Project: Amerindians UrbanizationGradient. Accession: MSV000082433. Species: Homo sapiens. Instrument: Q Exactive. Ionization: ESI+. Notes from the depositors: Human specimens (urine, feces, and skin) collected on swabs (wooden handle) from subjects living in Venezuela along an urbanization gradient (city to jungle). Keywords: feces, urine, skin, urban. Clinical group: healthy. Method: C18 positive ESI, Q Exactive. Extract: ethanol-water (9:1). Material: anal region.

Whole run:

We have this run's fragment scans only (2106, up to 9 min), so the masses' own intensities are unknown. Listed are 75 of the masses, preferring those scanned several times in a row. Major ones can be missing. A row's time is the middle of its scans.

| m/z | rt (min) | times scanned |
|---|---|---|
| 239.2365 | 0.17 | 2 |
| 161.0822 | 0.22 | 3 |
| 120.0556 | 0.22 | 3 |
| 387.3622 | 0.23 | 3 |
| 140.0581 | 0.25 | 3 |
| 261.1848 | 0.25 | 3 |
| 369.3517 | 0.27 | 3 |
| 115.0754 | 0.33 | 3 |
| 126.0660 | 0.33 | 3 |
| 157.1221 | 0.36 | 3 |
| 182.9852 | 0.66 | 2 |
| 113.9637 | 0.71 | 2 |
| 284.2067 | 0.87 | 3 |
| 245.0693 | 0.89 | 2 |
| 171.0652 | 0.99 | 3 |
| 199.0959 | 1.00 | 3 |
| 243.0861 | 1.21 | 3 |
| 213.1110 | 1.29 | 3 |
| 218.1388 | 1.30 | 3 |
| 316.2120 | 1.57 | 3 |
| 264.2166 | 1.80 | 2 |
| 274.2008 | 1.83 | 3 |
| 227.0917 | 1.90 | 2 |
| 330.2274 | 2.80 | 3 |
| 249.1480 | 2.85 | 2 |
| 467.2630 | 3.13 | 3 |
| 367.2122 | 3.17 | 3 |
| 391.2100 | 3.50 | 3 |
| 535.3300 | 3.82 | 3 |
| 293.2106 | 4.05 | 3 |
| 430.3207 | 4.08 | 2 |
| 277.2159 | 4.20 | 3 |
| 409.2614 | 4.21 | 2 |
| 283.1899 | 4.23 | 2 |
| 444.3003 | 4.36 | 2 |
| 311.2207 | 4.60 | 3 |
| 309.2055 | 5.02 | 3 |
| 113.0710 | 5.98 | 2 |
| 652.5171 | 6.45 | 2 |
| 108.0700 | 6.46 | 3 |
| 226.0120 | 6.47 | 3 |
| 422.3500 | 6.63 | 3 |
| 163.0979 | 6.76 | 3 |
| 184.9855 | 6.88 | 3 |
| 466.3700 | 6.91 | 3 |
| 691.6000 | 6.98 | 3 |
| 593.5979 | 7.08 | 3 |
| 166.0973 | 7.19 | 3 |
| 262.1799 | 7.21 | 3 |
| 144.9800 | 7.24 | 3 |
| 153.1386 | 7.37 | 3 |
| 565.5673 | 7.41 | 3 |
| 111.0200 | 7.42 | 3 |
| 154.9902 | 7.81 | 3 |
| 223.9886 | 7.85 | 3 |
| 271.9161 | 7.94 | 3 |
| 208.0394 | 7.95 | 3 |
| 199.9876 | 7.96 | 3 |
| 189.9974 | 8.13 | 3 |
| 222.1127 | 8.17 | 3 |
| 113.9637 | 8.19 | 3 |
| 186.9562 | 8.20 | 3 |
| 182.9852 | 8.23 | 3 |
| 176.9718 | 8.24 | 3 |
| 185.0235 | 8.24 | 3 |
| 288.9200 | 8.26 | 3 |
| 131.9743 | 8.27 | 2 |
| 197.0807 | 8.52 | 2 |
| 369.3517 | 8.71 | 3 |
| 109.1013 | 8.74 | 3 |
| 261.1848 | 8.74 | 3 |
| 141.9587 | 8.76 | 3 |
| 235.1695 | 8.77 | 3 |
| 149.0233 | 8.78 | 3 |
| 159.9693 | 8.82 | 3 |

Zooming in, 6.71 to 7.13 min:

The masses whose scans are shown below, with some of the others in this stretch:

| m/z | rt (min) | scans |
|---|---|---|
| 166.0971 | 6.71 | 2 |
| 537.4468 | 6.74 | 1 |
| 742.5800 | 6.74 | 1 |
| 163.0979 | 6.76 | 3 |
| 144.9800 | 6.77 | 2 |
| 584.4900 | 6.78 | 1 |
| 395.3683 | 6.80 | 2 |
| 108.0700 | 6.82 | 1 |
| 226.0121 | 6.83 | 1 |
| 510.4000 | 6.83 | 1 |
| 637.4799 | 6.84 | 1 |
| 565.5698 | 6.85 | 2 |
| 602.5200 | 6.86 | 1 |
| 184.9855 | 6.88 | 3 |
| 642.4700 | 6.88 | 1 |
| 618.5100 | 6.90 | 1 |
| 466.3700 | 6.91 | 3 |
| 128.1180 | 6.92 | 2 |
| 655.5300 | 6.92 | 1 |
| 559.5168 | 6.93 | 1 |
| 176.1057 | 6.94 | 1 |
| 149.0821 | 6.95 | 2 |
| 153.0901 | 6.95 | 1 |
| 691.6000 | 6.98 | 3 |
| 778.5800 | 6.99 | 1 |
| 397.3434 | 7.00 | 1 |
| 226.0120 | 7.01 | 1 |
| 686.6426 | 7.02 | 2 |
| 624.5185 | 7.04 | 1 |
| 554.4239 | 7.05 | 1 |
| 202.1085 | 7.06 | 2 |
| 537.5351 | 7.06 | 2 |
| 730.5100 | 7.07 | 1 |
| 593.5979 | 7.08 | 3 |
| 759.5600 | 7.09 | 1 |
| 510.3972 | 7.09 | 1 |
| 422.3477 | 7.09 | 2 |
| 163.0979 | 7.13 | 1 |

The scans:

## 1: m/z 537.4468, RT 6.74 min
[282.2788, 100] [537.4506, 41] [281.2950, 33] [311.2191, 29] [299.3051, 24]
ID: Candidate ion formulas, none certain: C28H61N2O7+ 0.26.

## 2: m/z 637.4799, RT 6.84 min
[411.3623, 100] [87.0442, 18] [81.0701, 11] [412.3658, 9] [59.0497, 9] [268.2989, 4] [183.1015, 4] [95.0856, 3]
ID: Small ions: 87.0442 C4H7O2+, 81.0701 C6H9+, 59.0497 C3H7O+. Candidate ion formulas, none certain: C36H65N2O7+ 0.17.

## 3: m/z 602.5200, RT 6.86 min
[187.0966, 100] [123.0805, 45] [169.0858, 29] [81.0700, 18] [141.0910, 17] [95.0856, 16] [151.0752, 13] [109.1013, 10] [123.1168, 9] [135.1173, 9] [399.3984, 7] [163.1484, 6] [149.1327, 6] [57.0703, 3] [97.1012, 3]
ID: Small ions: 163.1484 C12H19+, 149.1327 C11H17+, 135.1173 C10H15+, 123.1168 C9H15+, 109.1013 C8H13+, 95.0856 C7H11+, 81.0700 C6H9+.

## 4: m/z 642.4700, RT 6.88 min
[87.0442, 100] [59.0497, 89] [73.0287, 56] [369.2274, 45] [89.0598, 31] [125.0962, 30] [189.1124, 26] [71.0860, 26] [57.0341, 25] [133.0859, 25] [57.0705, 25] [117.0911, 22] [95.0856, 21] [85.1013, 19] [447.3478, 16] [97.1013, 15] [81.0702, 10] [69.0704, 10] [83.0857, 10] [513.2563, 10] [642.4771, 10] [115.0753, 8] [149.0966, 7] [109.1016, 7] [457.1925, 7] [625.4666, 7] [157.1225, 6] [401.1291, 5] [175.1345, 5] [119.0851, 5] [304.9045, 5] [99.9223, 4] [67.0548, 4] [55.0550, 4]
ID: Small ions: 149.0966 C10H13O+, 109.1016 C8H13+, 97.1013 C7H13+, 95.0856 C7H11+, 89.0598 C4H9O2+, 87.0442 C4H7O2+, 85.1013 C6H13+, 83.0857 C6H11+, 81.0702 C6H9+, 73.0287 C3H5O2+, 71.0860 C5H11+, 69.0704 C5H9+, 59.0497 C3H7O+, 57.0705 C4H9+, 57.0341 C3H5O+.

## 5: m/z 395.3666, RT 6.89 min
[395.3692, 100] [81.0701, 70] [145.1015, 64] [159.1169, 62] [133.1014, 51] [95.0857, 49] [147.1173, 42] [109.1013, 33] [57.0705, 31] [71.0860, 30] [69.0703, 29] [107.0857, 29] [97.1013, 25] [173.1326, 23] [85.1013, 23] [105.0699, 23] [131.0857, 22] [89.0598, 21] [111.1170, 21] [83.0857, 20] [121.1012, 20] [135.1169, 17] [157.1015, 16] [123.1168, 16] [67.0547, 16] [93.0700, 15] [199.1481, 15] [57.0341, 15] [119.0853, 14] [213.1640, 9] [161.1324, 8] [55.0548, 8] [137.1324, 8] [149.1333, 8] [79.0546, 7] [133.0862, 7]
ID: Ion C29H47+, likely [M+H-2H2O]+ of C29H50O2; structure open. Confidence 0.86. Likely class: Steroids and steroid derivatives.
Annotated peaks:
  395.3692 = precursor
  213.1640 = C16H21+
  199.1481 = C15H19+
  173.1326 = C13H17+
  161.1324 = C12H17+
  159.1169 = C12H15+
  157.1015 = C12H13+
  149.1333 = C11H17+
  147.1173 = C11H15+
  145.1015 = C11H13+
  137.1324 = C10H17+
  135.1169 = C10H15+
  131.0857 = C10H11+
  123.1168 = C9H15+
  119.0853 = C9H11+
  111.1170 = C8H15+
  109.1013 = C8H13+
  107.0857 = C8H11+
  105.0699 = C8H9+
  97.1013 = C7H13+
  95.0857 = C7H11+
  93.0700 = C7H9+
  85.1013 = C6H13+
  83.0857 = C6H11+
  81.0701 = C6H9+
  79.0546 = C6H7+
  71.0860 = C5H11+
  69.0703 = C5H9+
  67.0547 = C5H7+
  57.0705 = C4H9+
  55.0548 = C4H7+

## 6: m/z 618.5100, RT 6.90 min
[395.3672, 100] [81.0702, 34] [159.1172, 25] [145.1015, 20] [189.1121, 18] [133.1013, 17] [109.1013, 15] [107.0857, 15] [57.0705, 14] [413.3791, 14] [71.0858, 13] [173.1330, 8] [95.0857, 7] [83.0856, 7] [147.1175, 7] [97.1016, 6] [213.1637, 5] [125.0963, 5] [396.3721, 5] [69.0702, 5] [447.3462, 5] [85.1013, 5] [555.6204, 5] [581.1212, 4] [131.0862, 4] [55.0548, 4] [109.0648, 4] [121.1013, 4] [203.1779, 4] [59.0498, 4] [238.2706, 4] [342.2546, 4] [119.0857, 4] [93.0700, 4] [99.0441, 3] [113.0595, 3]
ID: Ion C38H68NO5+, likely [M+NH4]+ of C38H64O5; structure open. Confidence 0.76.
Annotated peaks:
  447.3462 = C28H47O4+
  413.3791 = C29H49O+
  395.3672 = C29H47+
  213.1637 = C16H21+
  189.1121 = C9H17O4+
  173.1330 = C13H17+
  159.1172 = C12H15+
  147.1175 = C11H15+
  145.1015 = C11H13+
  131.0862 = C10H11+
  109.1013 = C8H13+
  109.0648 = C7H9O+
  107.0857 = C8H11+
  97.1016 = C7H13+
  95.0857 = C7H11+
  85.1013 = C6H13+
  83.0856 = C6H11+
  81.0702 = C6H9+
  71.0858 = C5H11+
  69.0702 = C5H9+
  59.0498 = C3H7O+
  57.0705 = C4H9+
  55.0548 = C4H7+

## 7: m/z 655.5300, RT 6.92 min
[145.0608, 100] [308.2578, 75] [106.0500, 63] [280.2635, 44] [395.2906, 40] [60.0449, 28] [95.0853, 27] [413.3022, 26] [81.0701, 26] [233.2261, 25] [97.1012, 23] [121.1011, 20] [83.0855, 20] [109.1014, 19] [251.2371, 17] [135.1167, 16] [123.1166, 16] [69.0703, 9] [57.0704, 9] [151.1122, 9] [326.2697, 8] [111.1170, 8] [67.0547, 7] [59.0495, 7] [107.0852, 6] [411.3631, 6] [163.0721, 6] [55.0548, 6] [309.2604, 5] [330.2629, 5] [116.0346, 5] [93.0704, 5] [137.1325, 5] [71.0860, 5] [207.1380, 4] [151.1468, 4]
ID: Ion C37H71N2O7+, likely [M+H]+ of C37H70N2O7; structure open. Confidence 0.99.
Annotated peaks:
  413.3022 = C22H41N2O5+
  395.2906 = C22H39N2O4+
  330.2629 = C18H36NO4+
  326.2697 = C19H36NO3+
  308.2578 = C19H34NO2+
  280.2635 = C18H34NO+
  251.2371 = C17H31O+
  233.2261 = C17H29+
  207.1380 = C13H19O2+
  163.0721 = C5H11N2O4+
  151.1122 = C10H15O+
  145.0608 = C5H9N2O3+
  137.1325 = C10H17+
  135.1167 = C10H15+
  123.1166 = C9H15+
  116.0346 = C4H6NO3+
  111.1170 = C8H15+
  109.1014 = C8H13+
  107.0852 = C8H11+
  106.0500 = C3H8NO3+
  97.1012 = C7H13+
  95.0853 = C7H11+
  93.0704 = C7H9+
  83.0855 = C6H11+
  81.0701 = C6H9+
  71.0860 = C5H11+
  69.0703 = C5H9+
  67.0547 = C5H7+
  60.0449 = C2H6NO+
  59.0495 = C3H7O+
  57.0704 = C4H9+
  55.0548 = C4H7+

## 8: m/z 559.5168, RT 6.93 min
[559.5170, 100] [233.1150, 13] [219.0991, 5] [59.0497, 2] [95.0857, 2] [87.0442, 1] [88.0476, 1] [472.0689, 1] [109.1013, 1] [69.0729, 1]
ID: Composition C34H68N2NaO2+; not identified further. Another ion of the same compound would help confirm this.

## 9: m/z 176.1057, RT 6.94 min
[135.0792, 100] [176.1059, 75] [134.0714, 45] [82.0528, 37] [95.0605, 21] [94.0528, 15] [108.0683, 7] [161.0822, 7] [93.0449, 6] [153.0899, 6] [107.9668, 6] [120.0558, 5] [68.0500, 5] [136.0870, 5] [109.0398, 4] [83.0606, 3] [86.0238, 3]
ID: Unknown.

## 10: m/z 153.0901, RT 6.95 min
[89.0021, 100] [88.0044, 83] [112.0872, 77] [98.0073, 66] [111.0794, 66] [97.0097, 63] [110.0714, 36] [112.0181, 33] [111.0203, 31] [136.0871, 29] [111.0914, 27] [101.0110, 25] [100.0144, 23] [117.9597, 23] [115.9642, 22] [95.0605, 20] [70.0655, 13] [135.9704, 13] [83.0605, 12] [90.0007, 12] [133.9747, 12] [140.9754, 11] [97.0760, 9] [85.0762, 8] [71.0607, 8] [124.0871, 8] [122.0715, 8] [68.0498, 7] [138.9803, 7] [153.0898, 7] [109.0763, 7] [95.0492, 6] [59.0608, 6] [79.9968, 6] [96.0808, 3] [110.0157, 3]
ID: Neutral losses: C2H2O to 111.0794. Small ions: 111.0914 C6H11N2+, 109.0763 C6H9N2+, 97.0760 C5H9N2+, 95.0605 C5H7N2+, 85.0762 C4H9N2+, 83.0605 C4H7N2+, 59.0608 C2H7N2+.

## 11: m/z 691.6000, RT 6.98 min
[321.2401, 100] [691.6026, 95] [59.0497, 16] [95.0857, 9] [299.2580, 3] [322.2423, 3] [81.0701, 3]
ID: Ion formula probably C45H80NaO3+. Confidence 0.66.
Chance of each structure for C45H80O3 [M+Na]+:
  CCCCCCC(O)CC=CCCCCCCCC(=O)OC1CCC2(C)C(CCC3C2CCC2(C)C(C(C)CCCC(C)C)CCC32)C1 (in silico), p=0.13
  none of these, p=0.87
Annotated peaks:
  691.6026 = precursor
  321.2401 = C18H34NaO3+
  95.0857 = C7H11+
  59.0497 = C3H7O+

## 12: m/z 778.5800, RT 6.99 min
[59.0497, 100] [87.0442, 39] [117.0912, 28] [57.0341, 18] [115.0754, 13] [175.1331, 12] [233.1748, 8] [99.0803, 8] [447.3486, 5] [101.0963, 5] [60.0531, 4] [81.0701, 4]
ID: Small ions: 87.0442 C4H7O2+, 59.0497 C3H7O+, 57.0341 C3H5O+.

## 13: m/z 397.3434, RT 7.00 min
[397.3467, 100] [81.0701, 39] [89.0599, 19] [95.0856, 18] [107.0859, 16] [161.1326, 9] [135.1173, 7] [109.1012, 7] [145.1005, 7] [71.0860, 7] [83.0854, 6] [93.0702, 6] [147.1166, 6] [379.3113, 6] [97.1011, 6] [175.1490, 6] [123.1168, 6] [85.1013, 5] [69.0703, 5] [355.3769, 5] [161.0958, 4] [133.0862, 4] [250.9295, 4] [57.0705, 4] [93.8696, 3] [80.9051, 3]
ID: Ion formula probably C28H45O+. Confidence 0.80.
Annotated peaks:
  397.3467 = precursor
  175.1490 = C13H19+
  161.1326 = C12H17+
  161.0958 = C11H13O+
  147.1166 = C11H15+
  145.1005 = C11H13+
  135.1173 = C10H15+
  123.1168 = C9H15+
  109.1012 = C8H13+
  107.0859 = C8H11+
  97.1011 = C7H13+
  95.0856 = C7H11+
  93.0702 = C7H9+
  85.1013 = C6H13+
  83.0854 = C6H11+
  81.0701 = C6H9+
  71.0860 = C5H11+
  69.0703 = C5H9+
  57.0705 = C4H9+

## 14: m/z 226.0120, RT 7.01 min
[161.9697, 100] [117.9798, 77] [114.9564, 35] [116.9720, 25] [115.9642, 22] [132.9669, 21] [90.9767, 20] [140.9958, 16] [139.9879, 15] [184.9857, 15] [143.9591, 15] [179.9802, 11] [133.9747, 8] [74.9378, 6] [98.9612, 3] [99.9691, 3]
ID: Likely inorganic or metal-containing ion. Confidence 0.80.

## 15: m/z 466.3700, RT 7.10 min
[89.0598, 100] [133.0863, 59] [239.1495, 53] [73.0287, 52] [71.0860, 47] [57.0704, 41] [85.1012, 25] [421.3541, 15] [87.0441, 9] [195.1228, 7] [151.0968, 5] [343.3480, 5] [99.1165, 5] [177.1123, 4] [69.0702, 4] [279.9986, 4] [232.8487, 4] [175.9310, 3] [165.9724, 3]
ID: Small ions: 89.0598 C4H9O2+, 87.0441 C4H7O2+, 85.1012 C6H13+, 73.0287 C3H5O2+, 71.0860 C5H11+, 57.0704 C4H9+.

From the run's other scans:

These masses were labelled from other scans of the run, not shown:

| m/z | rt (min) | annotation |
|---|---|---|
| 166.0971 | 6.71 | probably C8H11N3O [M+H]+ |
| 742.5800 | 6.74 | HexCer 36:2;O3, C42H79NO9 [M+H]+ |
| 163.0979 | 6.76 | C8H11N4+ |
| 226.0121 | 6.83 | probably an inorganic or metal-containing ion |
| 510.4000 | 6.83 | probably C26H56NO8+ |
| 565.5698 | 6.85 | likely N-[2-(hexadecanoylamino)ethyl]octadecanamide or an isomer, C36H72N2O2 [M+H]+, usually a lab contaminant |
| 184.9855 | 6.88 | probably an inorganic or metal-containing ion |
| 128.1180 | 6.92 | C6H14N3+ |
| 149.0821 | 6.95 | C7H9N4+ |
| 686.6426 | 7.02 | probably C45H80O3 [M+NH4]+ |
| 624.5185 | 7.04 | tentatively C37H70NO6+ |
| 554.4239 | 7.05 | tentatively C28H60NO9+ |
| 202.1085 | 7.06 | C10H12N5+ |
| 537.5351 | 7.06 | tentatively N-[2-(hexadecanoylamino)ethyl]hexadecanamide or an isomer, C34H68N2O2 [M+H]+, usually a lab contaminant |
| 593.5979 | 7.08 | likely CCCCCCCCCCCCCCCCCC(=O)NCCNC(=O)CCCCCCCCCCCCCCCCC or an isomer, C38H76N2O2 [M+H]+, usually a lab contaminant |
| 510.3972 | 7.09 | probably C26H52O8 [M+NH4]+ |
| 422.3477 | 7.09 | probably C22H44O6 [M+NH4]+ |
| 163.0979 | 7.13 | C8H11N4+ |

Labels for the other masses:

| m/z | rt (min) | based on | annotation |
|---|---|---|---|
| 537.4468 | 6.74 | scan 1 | no label |
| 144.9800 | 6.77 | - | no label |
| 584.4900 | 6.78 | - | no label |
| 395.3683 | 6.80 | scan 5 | probably C29H50O2 [M+H-2H2O]+ |
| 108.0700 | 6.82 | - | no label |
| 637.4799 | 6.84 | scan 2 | no label |
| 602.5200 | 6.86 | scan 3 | no label |
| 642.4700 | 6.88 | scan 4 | no label |
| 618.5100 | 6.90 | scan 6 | probably C38H64O5 [M+NH4]+ |
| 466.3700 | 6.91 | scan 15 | no label |
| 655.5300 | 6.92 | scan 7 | probably C37H70N2O7 [M+H]+ |
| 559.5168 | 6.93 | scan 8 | probably C34H68N2NaO2+ |
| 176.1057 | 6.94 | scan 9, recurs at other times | no label (perhaps background, or a peak's tail) |
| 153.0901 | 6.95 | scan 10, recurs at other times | no label (perhaps background, or a peak's tail) |
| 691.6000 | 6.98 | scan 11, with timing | probably [M+Na]+ of the molecule that gives 686.6426 (C45H80O3) |
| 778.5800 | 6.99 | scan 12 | no label |
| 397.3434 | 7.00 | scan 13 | tentatively C28H45O+ |
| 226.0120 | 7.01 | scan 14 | probably an inorganic or metal-containing ion |
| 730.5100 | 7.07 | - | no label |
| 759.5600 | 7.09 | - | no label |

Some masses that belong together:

- At 7.02 min, 2 masses probably come from one molecule, C45H80O3: 686.6426 [M+NH4]+ and 691.6000 [M+Na]+.